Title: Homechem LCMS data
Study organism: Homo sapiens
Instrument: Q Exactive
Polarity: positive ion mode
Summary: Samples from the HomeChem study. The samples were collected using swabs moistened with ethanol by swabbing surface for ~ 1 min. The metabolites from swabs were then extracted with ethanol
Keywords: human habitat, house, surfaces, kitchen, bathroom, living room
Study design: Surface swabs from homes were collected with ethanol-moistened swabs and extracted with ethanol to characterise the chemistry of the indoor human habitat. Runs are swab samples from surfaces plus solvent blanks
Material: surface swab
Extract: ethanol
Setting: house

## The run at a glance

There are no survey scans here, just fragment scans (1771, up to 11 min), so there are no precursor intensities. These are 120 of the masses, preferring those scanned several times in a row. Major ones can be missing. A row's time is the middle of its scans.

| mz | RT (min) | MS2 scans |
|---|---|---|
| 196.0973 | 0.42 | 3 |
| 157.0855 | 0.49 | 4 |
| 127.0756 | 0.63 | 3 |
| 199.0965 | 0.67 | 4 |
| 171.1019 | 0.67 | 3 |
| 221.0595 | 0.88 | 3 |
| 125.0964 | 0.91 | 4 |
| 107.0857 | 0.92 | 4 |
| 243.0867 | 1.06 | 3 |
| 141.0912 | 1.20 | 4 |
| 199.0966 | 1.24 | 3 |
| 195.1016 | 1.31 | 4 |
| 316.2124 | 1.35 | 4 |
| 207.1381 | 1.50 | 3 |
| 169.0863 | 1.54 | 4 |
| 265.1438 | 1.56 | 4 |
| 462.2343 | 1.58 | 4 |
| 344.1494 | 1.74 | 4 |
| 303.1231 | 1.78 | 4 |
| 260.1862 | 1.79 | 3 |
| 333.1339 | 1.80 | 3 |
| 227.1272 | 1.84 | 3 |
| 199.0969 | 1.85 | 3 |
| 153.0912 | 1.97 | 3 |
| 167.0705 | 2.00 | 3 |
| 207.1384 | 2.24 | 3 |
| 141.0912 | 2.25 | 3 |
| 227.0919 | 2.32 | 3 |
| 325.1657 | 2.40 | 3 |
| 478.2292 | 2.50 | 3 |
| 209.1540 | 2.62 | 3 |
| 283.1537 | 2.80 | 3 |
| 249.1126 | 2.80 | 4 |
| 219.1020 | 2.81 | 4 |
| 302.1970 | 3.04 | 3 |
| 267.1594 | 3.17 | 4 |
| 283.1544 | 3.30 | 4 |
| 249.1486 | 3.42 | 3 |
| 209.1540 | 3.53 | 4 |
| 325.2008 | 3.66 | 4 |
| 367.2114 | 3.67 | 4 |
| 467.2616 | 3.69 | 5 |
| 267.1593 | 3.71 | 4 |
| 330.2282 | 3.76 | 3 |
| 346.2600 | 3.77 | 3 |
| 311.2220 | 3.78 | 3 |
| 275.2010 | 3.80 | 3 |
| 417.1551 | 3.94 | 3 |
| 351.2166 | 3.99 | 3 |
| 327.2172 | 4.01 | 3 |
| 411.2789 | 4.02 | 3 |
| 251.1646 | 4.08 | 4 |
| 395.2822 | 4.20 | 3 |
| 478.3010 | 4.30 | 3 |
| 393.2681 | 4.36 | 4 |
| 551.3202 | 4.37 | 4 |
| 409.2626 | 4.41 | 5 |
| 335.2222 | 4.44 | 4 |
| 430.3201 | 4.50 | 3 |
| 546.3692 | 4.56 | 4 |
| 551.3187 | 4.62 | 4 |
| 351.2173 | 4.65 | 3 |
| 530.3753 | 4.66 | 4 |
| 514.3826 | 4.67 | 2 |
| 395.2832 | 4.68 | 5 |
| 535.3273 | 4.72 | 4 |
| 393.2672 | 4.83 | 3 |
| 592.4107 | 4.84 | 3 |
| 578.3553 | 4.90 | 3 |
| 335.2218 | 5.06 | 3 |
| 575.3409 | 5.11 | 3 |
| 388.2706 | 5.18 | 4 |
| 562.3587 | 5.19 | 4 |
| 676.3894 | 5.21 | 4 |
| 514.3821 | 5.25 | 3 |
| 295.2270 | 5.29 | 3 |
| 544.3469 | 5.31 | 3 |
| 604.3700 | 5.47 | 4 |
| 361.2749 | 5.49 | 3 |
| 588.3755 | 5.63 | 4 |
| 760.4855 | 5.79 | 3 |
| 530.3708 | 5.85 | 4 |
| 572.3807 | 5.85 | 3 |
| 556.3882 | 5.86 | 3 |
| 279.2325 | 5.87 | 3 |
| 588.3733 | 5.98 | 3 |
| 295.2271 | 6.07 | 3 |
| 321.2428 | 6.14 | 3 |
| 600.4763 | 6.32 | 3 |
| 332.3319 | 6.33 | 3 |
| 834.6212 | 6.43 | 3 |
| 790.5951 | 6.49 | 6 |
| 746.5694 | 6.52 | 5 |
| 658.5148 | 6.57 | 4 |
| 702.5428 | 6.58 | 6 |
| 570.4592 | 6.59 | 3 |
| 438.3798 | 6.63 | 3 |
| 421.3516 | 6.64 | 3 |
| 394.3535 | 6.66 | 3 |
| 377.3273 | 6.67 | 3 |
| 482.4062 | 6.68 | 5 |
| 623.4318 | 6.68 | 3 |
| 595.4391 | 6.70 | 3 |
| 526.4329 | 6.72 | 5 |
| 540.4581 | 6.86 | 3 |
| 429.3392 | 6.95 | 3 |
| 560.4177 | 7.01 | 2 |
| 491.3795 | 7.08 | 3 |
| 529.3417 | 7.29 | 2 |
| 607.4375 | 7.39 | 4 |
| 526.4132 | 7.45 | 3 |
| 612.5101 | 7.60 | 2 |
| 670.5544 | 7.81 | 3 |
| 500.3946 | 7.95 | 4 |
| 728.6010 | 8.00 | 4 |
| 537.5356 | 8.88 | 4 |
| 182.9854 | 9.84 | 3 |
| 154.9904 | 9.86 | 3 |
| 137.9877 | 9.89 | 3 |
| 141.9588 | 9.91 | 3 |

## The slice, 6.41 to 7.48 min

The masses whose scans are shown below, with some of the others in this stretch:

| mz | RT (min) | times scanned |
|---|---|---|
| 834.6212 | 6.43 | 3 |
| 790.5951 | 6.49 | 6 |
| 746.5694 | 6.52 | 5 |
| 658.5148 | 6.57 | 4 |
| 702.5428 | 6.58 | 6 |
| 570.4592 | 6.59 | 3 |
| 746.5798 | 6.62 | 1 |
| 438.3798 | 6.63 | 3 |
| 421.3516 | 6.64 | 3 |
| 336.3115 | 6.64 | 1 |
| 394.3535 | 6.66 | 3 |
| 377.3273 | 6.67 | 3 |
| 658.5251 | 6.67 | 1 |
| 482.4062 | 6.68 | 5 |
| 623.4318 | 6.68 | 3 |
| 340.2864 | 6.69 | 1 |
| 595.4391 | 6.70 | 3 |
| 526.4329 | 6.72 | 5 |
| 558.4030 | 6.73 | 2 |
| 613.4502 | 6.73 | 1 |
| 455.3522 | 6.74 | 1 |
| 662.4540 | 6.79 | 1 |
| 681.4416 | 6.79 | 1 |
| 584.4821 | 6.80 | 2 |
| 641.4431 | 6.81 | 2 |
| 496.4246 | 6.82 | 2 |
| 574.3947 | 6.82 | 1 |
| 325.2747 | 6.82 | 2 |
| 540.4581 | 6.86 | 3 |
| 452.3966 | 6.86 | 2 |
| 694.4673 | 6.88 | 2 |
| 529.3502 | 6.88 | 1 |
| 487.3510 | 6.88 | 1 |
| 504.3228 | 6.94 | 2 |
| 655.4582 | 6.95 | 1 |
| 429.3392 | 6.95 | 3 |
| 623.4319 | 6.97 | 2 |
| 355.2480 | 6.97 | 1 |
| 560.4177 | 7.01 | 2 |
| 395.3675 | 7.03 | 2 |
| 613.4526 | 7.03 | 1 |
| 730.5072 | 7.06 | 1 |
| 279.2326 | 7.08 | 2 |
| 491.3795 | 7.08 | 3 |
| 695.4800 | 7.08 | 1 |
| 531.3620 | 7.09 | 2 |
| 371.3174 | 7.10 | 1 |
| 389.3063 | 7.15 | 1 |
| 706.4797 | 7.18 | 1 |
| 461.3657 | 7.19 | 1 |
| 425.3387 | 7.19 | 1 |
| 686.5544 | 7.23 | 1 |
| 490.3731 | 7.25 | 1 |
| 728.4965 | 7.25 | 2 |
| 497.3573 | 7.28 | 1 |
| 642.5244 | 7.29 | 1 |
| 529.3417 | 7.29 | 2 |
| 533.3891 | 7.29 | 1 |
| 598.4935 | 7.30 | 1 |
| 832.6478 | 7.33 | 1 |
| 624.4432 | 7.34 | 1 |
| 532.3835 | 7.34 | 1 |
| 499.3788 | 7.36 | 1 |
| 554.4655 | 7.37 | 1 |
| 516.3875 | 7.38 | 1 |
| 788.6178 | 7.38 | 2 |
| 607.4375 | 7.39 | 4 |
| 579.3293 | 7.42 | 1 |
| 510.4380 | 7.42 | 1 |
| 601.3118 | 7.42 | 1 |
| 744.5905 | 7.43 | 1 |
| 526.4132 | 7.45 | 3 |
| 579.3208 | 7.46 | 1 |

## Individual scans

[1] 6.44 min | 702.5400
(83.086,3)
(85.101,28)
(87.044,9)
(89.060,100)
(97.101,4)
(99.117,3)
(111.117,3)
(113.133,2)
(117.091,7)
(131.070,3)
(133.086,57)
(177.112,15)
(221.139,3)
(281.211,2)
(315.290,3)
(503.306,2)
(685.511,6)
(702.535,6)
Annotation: Ion C35H76NO12+, likely [M+NH4]+ of C35H72O12; structure open. Class: Organooxygen compounds.
Fragment ions:
- m/z 85.101 C6H13+
- m/z 87.044 C4H7O2+
- m/z 89.060 C4H9O2+
- m/z 97.101 C7H13+
- m/z 117.091 C6H13O2+
- m/z 177.112 C8H17O4+
- m/z 685.511 C35H73O12+ (NH3 lost)
- m/z 702.535 precursor
Chance of each structure for C35H72O12 [M+NH4]+:
- CCCCCCCCCCCCCOCCOCCOCCOCCOCCOCCOCCOCCOCCOCCOCCO: 0.47
- CC(C)CCCCCCCCCCOCCOCCOCCOCCOCCOCCOCCOCCOCCOCCOCCO: 0.04
- none of these: 0.49

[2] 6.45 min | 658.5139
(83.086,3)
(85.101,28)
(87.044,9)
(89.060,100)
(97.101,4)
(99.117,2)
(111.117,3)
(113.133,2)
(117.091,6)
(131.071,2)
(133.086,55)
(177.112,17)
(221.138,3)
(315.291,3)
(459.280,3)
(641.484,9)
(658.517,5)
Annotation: [M+NH4]+ of C33H68O11; a weak lead is C13-Alcohol-10-ethoxylate, CCCCCCCCCCCCCOCCOCCOCCOCCOCCOCCOCCOCCOCCOCCO or something close to it. Class: Organooxygen compounds.
Fragment ions:
- m/z 85.101 C6H13+
- m/z 87.044 C4H7O2+
- m/z 89.060 C4H9O2+
- m/z 117.091 C6H13O2+
- m/z 177.112 C8H17O4+
- m/z 641.484 C33H69O11+ (NH3 lost)
- m/z 658.517 precursor
Chance of each structure for C33H68O11 [M+NH4]+:
- C13-Alcohol-10-ethoxylate, CCCCCCCCCCCCCOCCOCCOCCOCCOCCOCCOCCOCCOCCOCCO: 0.41
- CC(C)CCCCCCCCCCOCCOCCOCCOCCOCCOCCOCCOCCOCCOCCO: 0.05
- none of these: 0.54

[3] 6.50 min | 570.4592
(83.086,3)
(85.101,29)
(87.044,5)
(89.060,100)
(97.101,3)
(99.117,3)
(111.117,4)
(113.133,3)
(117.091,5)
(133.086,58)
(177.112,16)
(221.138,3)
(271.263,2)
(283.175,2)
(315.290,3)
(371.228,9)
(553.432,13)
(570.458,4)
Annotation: Ion C29H64NO9+, likely [M+NH4]+ of C29H60O9; structure open.
Fragment ions:
- m/z 85.101 C6H13+
- m/z 87.044 C4H7O2+
- m/z 89.060 C4H9O2+
- m/z 117.091 C6H13O2+
- m/z 177.112 C8H17O4+
- m/z 371.228 C16H35O9+ (C13H29N lost)
- m/z 553.432 C29H61O9+ (NH3 lost)
- m/z 570.458 precursor
Chance of each structure for C29H60O9 [M+NH4]+:
- CCCCCCCCCCCCCOCCOCCOCCOCCOCCOCCOCCOCCO: 0.24
- CCCCCCCCCCCCOCCOCCOCCOCCOCCOCCOCCOCCOC: 0.04
- CC(C)CCCCCCCCCCOCCOCCOCCOCCOCCOCCOCCOCCO: 0.03
- none of these: 0.69

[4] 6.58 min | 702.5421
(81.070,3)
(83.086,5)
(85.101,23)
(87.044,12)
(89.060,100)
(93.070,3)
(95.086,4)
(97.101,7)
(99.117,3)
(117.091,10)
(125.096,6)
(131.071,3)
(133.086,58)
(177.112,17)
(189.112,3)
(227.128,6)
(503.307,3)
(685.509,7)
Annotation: Ion C35H76NO12+, likely [M+NH4]+ of C35H72O12; structure open.
Fragment ions:
- m/z 83.086 C6H11+
- m/z 85.101 C6H13+
- m/z 87.044 C4H7O2+
- m/z 89.060 C4H9O2+
- m/z 97.101 C7H13+
- m/z 117.091 C6H13O2+
- m/z 177.112 C8H17O4+
- m/z 227.128 C12H19O4+
- m/z 685.509 C35H73O12+ (NH3 lost)
Chance of each structure for C35H72O12 [M+NH4]+:
- CCCCCCCCCCCCCOCCOCCOCCOCCOCCOCCOCCOCCOCCOCCOCCO: 0.47
- CC(C)CCCCCCCCCCOCCOCCOCCOCCOCCOCCOCCOCCOCCOCCOCCO: 0.04
- none of these: 0.49

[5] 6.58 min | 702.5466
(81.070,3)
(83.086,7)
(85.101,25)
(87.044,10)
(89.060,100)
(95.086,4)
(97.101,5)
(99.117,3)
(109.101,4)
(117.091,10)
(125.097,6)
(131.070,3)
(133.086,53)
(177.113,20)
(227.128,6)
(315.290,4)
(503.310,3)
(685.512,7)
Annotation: Fragments with one fitting formula: 117.091 C6H13O2+, 97.101 C7H13+, 89.060 C4H9O2+, 87.044 C4H7O2+, 85.101 C6H13+, 83.086 C6H11+. Possible markers: 89.060 (polyethylene glycol unit). No confident formula. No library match.

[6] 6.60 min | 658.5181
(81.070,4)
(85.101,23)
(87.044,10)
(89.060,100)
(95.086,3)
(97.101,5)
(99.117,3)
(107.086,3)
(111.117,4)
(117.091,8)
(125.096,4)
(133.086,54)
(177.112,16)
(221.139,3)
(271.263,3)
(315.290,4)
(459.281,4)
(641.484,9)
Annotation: Fragments with one fitting formula: 117.091 C6H13O2+, 89.060 C4H9O2+, 87.044 C4H7O2+, 85.101 C6H13+. Possible markers: 89.060 (polyethylene glycol unit). No confident formula. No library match.

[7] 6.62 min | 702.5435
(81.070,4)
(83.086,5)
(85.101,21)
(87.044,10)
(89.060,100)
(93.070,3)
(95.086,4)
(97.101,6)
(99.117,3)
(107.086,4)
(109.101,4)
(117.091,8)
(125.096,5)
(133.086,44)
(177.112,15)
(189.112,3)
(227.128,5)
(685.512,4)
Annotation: Fragments with one fitting formula: 117.091 C6H13O2+, 97.101 C7H13+, 89.060 C4H9O2+, 87.044 C4H7O2+, 85.101 C6H13+. Possible markers: 89.060 (polyethylene glycol unit). No confident formula. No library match.

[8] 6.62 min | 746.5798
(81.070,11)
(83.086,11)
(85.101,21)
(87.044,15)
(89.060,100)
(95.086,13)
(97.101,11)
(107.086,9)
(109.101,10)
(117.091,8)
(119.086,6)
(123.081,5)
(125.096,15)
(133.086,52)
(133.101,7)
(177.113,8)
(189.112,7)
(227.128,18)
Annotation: Tentative formulas, best first: C41H80NO10+ 0.84. If right, neutral C41H79NO10, [M+H]+. Assuming C41H80NO10+: fragments: 227.128 C12H19O4+, 189.112 C9H17O4+, 119.086 C9H11+, 117.091 C6H13O2+, 109.101 C8H13+, 107.086 C8H11+, 97.101 C7H13+, 95.086 C7H11+, 87.044 C4H7O2+, 85.101 C6H13+, 83.086 C6H11+, 81.070 C6H9+. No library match.

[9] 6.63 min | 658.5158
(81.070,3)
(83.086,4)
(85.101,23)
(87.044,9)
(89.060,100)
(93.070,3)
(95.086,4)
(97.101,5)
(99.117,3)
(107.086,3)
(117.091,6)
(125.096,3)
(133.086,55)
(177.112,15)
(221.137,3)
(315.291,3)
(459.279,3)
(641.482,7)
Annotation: Fragments with one fitting formula: 117.091 C6H13O2+, 89.060 C4H9O2+, 87.044 C4H7O2+, 85.101 C6H13+. Possible markers: 89.060 (polyethylene glycol unit). No confident formula. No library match.

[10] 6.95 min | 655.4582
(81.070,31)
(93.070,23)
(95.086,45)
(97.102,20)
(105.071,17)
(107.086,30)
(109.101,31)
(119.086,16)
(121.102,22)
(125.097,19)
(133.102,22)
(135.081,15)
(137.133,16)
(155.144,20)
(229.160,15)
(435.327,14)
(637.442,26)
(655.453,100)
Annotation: Tentative formulas, best first: C40H63O7+ 0.82. If right, neutral C40H62O7, [M+H]+. Assuming C40H63O7+: assigned ions: 435.327 C30H43O2+, 229.160 C16H21O+, 155.144 C10H19O+, 137.133 C10H17+, 119.086 C9H11+, 109.101 C8H13+, 107.086 C8H11+, 105.071 C8H9+, 97.102 C7H13+, 95.086 C7H11+, 93.070 C7H9+, 81.070 C6H9+. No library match.

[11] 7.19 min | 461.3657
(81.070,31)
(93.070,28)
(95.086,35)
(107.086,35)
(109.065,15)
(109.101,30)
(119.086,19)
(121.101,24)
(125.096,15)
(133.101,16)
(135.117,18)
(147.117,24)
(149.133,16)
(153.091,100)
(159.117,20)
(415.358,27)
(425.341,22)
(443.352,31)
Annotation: Ion C29H49O4+, likely [M+H]+ of C29H48O4; structure open. This scan alone may not settle the call.
Fragment ions:
- m/z 81.070 C6H9+
- m/z 93.070 C7H9+
- m/z 95.086 C7H11+
- m/z 107.086 C8H11+
- m/z 109.065 C7H9O+
- m/z 109.101 C8H13+
- m/z 119.086 C9H11+
- m/z 135.117 C10H15+
- m/z 147.117 C11H15+
- m/z 149.133 C11H17+
- m/z 153.091 C9H13O2+
- m/z 159.117 C12H15+
- m/z 415.358 C28H47O2+ (CH2O2 lost)
- m/z 425.341 C29H45O2+ (2 H2O lost)
- m/z 443.352 C29H47O3+ (H2O lost)

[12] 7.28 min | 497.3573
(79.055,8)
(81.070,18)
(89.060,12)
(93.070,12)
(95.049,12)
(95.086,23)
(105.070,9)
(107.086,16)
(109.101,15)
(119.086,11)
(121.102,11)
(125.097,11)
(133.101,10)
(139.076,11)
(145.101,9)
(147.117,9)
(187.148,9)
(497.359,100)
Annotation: Fragments with one fitting formula: 147.117 C11H15+, 119.086 C9H11+, 109.101 C8H13+, 107.086 C8H11+, 105.070 C8H9+, 95.086 C7H11+, 95.049 C6H7O+, 93.070 C7H9+, 89.060 C4H9O2+, 81.070 C6H9+, 79.055 C6H7+. Possible markers: 89.060 (polyethylene glycol unit). Tentative formulas, best first: C27H49N2O6+ 0.12. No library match.

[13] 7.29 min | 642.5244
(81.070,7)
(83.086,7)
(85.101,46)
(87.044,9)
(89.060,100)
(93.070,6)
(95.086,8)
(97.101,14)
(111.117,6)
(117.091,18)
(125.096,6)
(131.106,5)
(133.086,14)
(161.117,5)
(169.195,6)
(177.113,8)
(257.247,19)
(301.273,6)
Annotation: Fragments with one fitting formula: 169.195 C12H25+, 161.117 C8H17O3+, 117.091 C6H13O2+, 111.117 C8H15+, 97.101 C7H13+, 95.086 C7H11+, 93.070 C7H9+, 89.060 C4H9O2+, 87.044 C4H7O2+, 85.101 C6H13+, 83.086 C6H11+, 81.070 C6H9+. Possible markers: 89.060 (polyethylene glycol unit). No confident formula. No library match.

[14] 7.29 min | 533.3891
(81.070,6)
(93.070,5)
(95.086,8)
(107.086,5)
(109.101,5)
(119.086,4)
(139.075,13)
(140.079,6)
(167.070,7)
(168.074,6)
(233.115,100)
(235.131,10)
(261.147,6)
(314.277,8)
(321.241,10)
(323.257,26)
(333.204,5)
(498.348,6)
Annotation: Tentative composition C28H54NO8+. The selected precursor is its M+1 isotope peak.

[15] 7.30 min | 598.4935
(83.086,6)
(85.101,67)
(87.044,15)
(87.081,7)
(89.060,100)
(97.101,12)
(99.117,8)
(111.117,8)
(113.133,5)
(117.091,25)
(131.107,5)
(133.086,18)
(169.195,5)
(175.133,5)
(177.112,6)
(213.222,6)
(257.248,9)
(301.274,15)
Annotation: Fragments with one fitting formula: 169.195 C12H25+, 131.107 C7H15O2+, 117.091 C6H13O2+, 111.117 C8H15+, 99.117 C7H15+, 97.101 C7H13+, 89.060 C4H9O2+, 87.081 C5H11O+, 87.044 C4H7O2+, 85.101 C6H13+, 83.086 C6H11+. Possible markers: 89.060 (polyethylene glycol unit). No confident formula. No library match.

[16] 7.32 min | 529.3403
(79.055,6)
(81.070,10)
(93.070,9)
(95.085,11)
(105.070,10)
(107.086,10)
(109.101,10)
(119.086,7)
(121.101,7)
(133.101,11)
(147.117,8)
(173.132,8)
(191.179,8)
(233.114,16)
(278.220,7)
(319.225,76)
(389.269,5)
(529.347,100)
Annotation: Fragments with one fitting formula: 173.132 C13H17+, 147.117 C11H15+, 119.086 C9H11+, 109.101 C8H13+, 107.086 C8H11+, 105.070 C8H9+, 95.085 C7H11+, 93.070 C7H9+, 81.070 C6H9+, 79.055 C6H7+. No confident formula. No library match.

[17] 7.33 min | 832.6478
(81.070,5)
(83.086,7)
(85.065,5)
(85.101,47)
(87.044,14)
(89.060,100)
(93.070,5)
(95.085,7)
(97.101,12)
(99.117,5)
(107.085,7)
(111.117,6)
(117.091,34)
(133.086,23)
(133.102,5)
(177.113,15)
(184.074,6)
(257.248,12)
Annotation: Fragments with one fitting formula: 117.091 C6H13O2+, 111.117 C8H15+, 107.085 C8H11+, 99.117 C7H15+, 97.101 C7H13+, 95.085 C7H11+, 89.060 C4H9O2+, 87.044 C4H7O2+, 85.101 C6H13+, 85.065 C5H9O+, 83.086 C6H11+, 81.070 C6H9+. Possible markers: 89.060 (polyethylene glycol unit). No confident formula. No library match.

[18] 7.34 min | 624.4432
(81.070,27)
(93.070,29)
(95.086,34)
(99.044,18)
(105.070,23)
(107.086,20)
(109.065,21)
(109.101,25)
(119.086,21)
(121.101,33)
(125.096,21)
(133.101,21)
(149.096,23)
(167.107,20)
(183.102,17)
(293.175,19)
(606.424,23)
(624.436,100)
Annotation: Fragments with one fitting formula: 119.086 C9H11+, 109.101 C8H13+, 109.065 C7H9O+, 107.086 C8H11+, 105.070 C8H9+, 99.044 C5H7O2+, 95.086 C7H11+, 93.070 C7H9+, 81.070 C6H9+. Tentative formulas, best first: C42H58NO3+ 0.31. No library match.

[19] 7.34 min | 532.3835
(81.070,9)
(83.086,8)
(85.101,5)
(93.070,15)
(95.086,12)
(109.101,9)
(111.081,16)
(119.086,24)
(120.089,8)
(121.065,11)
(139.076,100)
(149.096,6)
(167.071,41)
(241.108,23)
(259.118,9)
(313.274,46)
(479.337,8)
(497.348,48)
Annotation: Tentative composition C28H54NO8+.
Fragment ions:
- m/z 81.070 C6H9+
- m/z 83.086 C6H11+
- m/z 85.101 C6H13+
- m/z 93.070 C7H9+
- m/z 95.086 C7H11+
- m/z 109.101 C8H13+
- m/z 111.081 C7H11O+
- m/z 119.086 C9H11+
- m/z 121.065 C8H9O+
- m/z 139.076 C8H11O2+
- m/z 167.071 C9H11O3+
- m/z 241.108 C12H17O5+
- m/z 259.118 C12H19O6+
- m/z 313.274 C19H37O3+
- m/z 479.337 C28H47O6+ (2 H2O + NH3 lost)
- m/z 497.348 C28H49O7+ (H2O + NH3 lost)

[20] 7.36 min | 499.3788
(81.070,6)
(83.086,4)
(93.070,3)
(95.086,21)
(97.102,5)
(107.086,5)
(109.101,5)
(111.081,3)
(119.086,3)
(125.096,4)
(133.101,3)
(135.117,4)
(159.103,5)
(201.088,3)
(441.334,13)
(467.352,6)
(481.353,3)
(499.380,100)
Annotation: Tentative composition C32H51O4+. This scan alone may not settle the call.
Fragment ions:
- m/z 81.070 C6H9+
- m/z 83.086 C6H11+
- m/z 93.070 C7H9+
- m/z 95.086 C7H11+
- m/z 97.102 C7H13+
- m/z 107.086 C8H11+
- m/z 109.101 C8H13+
- m/z 111.081 C7H11O+
- m/z 119.086 C9H11+
- m/z 135.117 C10H15+
- m/z 159.103 C8H15O3+
- m/z 467.352 C31H47O3+ (CH4O lost)
- m/z 499.380 precursor

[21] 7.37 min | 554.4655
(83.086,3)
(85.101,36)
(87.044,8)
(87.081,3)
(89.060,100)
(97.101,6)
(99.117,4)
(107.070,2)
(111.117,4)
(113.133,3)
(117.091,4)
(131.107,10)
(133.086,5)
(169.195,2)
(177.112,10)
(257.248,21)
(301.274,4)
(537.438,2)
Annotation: Ion C29H64NO8+, likely [M+NH4]+ of C29H60O8; structure open. Class: Organooxygen compounds.
Fragment ions:
- m/z 85.101 C6H13+
- m/z 87.044 C4H7O2+
- m/z 97.101 C7H13+
- m/z 111.117 C8H15+
- m/z 131.107 C7H15O2+
- m/z 257.248 C16H33O2+
- m/z 301.274 C18H37O3+

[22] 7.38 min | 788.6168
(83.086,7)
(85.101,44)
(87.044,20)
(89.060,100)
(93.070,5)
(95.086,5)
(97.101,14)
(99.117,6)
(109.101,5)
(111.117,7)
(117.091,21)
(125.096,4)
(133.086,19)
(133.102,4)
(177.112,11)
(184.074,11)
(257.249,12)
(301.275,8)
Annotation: Fragments with one fitting formula: 117.091 C6H13O2+, 111.117 C8H15+, 109.101 C8H13+, 99.117 C7H15+, 97.101 C7H13+, 95.086 C7H11+, 89.060 C4H9O2+, 87.044 C4H7O2+, 85.101 C6H13+, 83.086 C6H11+. Possible markers: 89.060 (polyethylene glycol unit). No confident formula. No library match.

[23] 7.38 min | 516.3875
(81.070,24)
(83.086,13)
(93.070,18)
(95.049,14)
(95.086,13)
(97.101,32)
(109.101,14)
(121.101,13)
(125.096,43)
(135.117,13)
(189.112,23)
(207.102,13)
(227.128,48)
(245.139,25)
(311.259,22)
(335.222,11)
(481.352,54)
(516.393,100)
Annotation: Tentative composition C28H54NO7+.
Fragment ions:
- m/z 81.070 C6H9+
- m/z 83.086 C6H11+
- m/z 93.070 C7H9+
- m/z 95.049 C6H7O+
- m/z 95.086 C7H11+
- m/z 97.101 C7H13+
- m/z 109.101 C8H13+
- m/z 135.117 C10H15+
- m/z 189.112 C9H17O4+
- m/z 207.102 C12H15O3+
- m/z 227.128 C12H19O4+
- m/z 245.139 C12H21O5+
- m/z 311.259 C19H35O3+
- m/z 481.352 C28H49O6+ (H2O + NH3 lost)
- m/z 516.393 precursor

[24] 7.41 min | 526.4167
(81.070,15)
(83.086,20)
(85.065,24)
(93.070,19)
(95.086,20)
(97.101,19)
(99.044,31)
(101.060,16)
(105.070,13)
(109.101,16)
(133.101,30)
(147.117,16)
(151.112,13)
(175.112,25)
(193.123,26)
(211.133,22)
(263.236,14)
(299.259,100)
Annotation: Fragments with one fitting formula: 147.117 C11H15+, 109.101 C8H13+, 105.070 C8H9+, 101.060 C5H9O2+, 99.044 C5H7O2+, 97.101 C7H13+, 95.086 C7H11+, 93.070 C7H9+, 85.065 C5H9O+, 83.086 C6H11+, 81.070 C6H9+. No confident formula. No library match.

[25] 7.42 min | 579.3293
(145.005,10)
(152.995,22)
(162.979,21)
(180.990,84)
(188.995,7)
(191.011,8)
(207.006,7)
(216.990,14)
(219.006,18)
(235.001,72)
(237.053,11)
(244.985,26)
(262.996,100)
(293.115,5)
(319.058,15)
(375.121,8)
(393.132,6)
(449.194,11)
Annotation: Tentative composition C28H52O10P+.
Fragment ions:
- m/z 145.005 C5H6O3P+
- m/z 152.995 C3H6O5P+
- m/z 162.979 C4H4O5P+
- m/z 180.990 C4H6O6P+
- m/z 188.995 C6H6O5P+
- m/z 191.011 C6H8O5P+
- m/z 207.006 C6H8O6P+
- m/z 216.990 C7H6O6P+
- m/z 219.006 C7H8O6P+
- m/z 235.001 C7H8O7P+
- m/z 237.053 C8H14O6P+
- m/z 244.985 C8H6O7P+
- m/z 262.996 C8H8O8P+
- m/z 293.115 C12H22O6P+
- m/z 393.132 C16H26O9P+ (C12H26O lost)
- m/z 449.194 C20H34O9P+ (C8H18O lost)

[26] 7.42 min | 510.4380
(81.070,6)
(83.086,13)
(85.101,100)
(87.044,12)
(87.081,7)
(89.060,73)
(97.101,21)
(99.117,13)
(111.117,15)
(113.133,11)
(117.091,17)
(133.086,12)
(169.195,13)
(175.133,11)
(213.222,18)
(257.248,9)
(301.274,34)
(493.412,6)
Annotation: [M+NH4]+ of C27H56O7; a weak lead is CCCCCCCCCCCCCCCOCCOCCOCCOCCOCCOCCO or something close to it. Class: Organooxygen compounds.
Fragment ions:
- m/z 81.070 C6H9+
- m/z 83.086 C6H11+
- m/z 85.101 C6H13+
- m/z 87.044 C4H7O2+
- m/z 87.081 C5H11O+
- m/z 97.101 C7H13+
- m/z 99.117 C7H15+
- m/z 111.117 C8H15+
- m/z 113.133 C8H17+
- m/z 117.091 C6H13O2+
- m/z 169.195 C12H25+
- m/z 175.133 C9H19O3+
- m/z 213.222 C14H29O+
- m/z 257.248 C16H33O2+
- m/z 493.412 C27H57O7+ (NH3 lost)

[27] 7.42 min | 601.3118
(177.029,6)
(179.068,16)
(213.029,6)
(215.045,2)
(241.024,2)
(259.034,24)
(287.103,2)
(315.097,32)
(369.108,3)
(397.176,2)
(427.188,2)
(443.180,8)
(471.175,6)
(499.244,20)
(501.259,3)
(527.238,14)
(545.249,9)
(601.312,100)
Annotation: Ion C28H51NaO10P+, likely [M+Na]+ of C28H51O10P; structure open.
Fragment ions:
- m/z 177.029 C4H11NaO4P+
- m/z 179.068 C8H12NaO3+
- m/z 213.029 C7H11NaO4P+
- m/z 215.045 C7H13NaO4P+
- m/z 241.024 C8H11NaO5P+
- m/z 259.034 C8H13NaO6P+
- m/z 287.103 C11H21NaO5P+
- m/z 315.097 C12H21NaO6P+
- m/z 369.108 C15H23NaO7P+
- m/z 397.176 C18H31NaO6P+
- m/z 427.188 C19H33NaO7P+ (C9H18O3 lost)
- m/z 443.180 C19H33NaO8P+ (C9H18O2 lost)
- m/z 471.175 C20H33NaO9P+ (C8H18O lost)
- m/z 499.244 C23H41NaO8P+ (C5H10O2 lost)
- m/z 501.259 C23H43NaO8P+ (C5H8O2 lost)
- m/z 527.238 C24H41NaO9P+ (C4H10O lost)
- m/z 545.249 C24H43NaO10P+ (C4H8 lost)
- m/z 601.312 precursor

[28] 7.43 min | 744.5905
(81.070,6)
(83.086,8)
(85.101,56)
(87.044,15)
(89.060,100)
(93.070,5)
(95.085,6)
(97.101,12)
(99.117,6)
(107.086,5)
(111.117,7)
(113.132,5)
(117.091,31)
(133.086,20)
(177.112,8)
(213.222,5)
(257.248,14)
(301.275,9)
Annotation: Fragments with one fitting formula: 117.091 C6H13O2+, 111.117 C8H15+, 99.117 C7H15+, 97.101 C7H13+, 95.085 C7H11+, 93.070 C7H9+, 89.060 C4H9O2+, 87.044 C4H7O2+, 85.101 C6H13+, 83.086 C6H11+, 81.070 C6H9+. Possible markers: 89.060 (polyethylene glycol unit). No confident formula. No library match.

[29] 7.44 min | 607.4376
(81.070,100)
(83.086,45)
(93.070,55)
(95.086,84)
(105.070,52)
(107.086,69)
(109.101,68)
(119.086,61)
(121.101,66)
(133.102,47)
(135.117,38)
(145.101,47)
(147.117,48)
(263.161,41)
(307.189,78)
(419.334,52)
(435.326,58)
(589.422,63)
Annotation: Tentative composition C39H59O5+.
Fragment ions:
- m/z 81.070 C6H9+
- m/z 83.086 C6H11+
- m/z 93.070 C7H9+
- m/z 95.086 C7H11+
- m/z 105.070 C8H9+
- m/z 107.086 C8H11+
- m/z 109.101 C8H13+
- m/z 119.086 C9H11+
- m/z 135.117 C10H15+
- m/z 147.117 C11H15+
- m/z 435.326 C30H43O2+ (C9H16O3 lost)

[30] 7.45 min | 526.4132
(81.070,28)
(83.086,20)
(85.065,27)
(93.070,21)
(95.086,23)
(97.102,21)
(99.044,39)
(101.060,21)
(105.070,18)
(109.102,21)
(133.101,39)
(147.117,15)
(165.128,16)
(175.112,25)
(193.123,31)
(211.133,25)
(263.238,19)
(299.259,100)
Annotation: Ion C30H56NO6+, likely [M+NH4]+ of C30H52O6; structure open.
Fragment ions:
- m/z 81.070 C6H9+
- m/z 83.086 C6H11+
- m/z 85.065 C5H9O+
- m/z 93.070 C7H9+
- m/z 95.086 C7H11+
- m/z 97.102 C7H13+
- m/z 99.044 C5H7O2+
- m/z 101.060 C5H9O2+
- m/z 105.070 C8H9+
- m/z 109.102 C8H13+
- m/z 147.117 C11H15+
- m/z 165.128 C11H17O+
- m/z 175.112 C12H15O+
- m/z 193.123 C12H17O2+
- m/z 211.133 C12H19O3+
- m/z 263.238 C18H31O+
- m/z 299.259 C18H35O3+

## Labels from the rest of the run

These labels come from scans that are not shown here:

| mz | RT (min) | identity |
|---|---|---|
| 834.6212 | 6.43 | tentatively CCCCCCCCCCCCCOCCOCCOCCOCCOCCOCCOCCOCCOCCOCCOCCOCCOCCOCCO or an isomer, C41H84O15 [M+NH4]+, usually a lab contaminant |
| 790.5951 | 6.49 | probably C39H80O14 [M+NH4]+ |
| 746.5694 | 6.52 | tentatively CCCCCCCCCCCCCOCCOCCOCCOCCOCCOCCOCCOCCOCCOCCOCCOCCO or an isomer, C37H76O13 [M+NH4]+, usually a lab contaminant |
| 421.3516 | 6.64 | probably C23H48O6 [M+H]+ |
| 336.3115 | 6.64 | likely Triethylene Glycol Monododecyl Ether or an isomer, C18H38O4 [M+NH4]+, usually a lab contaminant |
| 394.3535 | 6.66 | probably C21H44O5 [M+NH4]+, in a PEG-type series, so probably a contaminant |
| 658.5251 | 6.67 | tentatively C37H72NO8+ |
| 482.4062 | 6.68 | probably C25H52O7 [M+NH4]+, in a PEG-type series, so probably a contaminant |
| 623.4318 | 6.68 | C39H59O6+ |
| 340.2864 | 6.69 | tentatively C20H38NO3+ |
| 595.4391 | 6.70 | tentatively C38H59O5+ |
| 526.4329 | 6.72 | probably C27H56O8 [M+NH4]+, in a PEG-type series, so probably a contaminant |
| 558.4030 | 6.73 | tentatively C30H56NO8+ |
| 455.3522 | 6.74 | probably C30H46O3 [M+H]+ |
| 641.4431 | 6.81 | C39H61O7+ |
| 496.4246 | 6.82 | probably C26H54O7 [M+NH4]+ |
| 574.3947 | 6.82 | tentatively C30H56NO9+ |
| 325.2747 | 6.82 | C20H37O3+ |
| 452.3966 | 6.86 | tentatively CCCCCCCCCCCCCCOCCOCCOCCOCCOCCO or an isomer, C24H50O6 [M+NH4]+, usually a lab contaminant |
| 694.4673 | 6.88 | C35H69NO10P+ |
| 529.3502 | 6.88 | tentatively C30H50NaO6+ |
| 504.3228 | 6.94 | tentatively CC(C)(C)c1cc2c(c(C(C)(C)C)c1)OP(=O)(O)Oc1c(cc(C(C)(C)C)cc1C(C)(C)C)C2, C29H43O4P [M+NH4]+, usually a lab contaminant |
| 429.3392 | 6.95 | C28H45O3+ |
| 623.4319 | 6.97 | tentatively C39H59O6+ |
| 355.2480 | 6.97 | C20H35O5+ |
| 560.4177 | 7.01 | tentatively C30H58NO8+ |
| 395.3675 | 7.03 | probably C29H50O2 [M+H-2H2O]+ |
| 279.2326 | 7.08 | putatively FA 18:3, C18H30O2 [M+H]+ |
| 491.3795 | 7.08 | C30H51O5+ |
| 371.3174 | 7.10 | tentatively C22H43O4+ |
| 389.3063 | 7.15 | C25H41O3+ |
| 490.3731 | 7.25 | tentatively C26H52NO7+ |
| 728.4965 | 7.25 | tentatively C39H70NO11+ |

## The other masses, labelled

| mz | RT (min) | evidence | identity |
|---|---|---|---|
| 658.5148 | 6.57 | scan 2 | tentatively C13-Alcohol-10-ethoxylate or an isomer, C33H68O11 [M+NH4]+, usually a lab contaminant |
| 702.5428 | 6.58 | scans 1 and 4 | probably C35H72O12 [M+NH4]+ |
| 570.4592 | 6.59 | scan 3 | probably C29H60O9 [M+NH4]+, in a PEG-type series, so probably a contaminant |
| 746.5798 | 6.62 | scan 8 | unlabelled |
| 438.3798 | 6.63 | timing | probably [M+NH4]+ of the molecule that gives 421.3516 (C23H48O6) |
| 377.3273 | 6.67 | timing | probably [M+H]+ of the molecule that gives 394.3535 (C21H44O5), in a PEG-type series, so probably a contaminant |
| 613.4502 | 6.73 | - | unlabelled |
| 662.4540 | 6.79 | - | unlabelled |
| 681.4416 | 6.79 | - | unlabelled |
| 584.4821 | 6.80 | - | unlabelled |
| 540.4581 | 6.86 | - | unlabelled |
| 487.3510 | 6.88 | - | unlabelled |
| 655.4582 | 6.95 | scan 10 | unlabelled |
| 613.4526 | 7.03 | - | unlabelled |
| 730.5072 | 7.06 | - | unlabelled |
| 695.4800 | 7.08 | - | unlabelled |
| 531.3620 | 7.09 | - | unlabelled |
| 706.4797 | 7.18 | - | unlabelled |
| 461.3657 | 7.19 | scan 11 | probably C29H48O4 [M+H]+ |
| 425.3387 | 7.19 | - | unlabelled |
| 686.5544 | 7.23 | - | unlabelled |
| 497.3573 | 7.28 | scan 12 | unlabelled |
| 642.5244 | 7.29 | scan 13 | unlabelled |
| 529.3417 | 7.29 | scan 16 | unlabelled |
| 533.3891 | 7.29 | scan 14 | perhaps an isotope peak of C28H54NO8+ |
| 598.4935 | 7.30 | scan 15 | unlabelled |
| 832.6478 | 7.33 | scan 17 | unlabelled |
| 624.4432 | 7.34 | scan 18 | unlabelled |
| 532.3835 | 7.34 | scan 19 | tentatively C28H54NO8+ |
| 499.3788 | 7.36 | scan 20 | tentatively C32H51O4+ |
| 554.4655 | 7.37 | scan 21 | probably C29H60O8 [M+NH4]+ |
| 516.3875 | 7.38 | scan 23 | tentatively C28H54NO7+ |
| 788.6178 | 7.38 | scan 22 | unlabelled |
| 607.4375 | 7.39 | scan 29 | tentatively C39H59O5+ |
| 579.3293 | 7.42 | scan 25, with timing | probably [M+H]+ of the molecule that gives 601.3118 (C28H51O10P) |
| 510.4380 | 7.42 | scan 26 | tentatively CCCCCCCCCCCCCCCOCCOCCOCCOCCOCCOCCO or an isomer, C27H56O7 [M+NH4]+, usually a lab contaminant |
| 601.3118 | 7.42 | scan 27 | probably C28H51O10P [M+Na]+ |
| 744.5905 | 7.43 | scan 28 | unlabelled |
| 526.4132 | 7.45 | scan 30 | probably C30H52O6 [M+NH4]+ |
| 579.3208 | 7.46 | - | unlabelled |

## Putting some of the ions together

- At 6.64 min, 2 masses probably come from one molecule, C23H48O6: 421.3516 [M+H]+ and 438.3798 [M+NH4]+.
- At 6.66 min, 2 masses probably come from one molecule, C21H44O5, in a PEG-type series, so probably a contaminant: 394.3535 [M+NH4]+ and 377.3273 [M+H]+.
- At 7.42 min, 2 masses probably come from one molecule, C28H51O10P: 601.3118 [M+Na]+ and 579.3293 [M+H]+.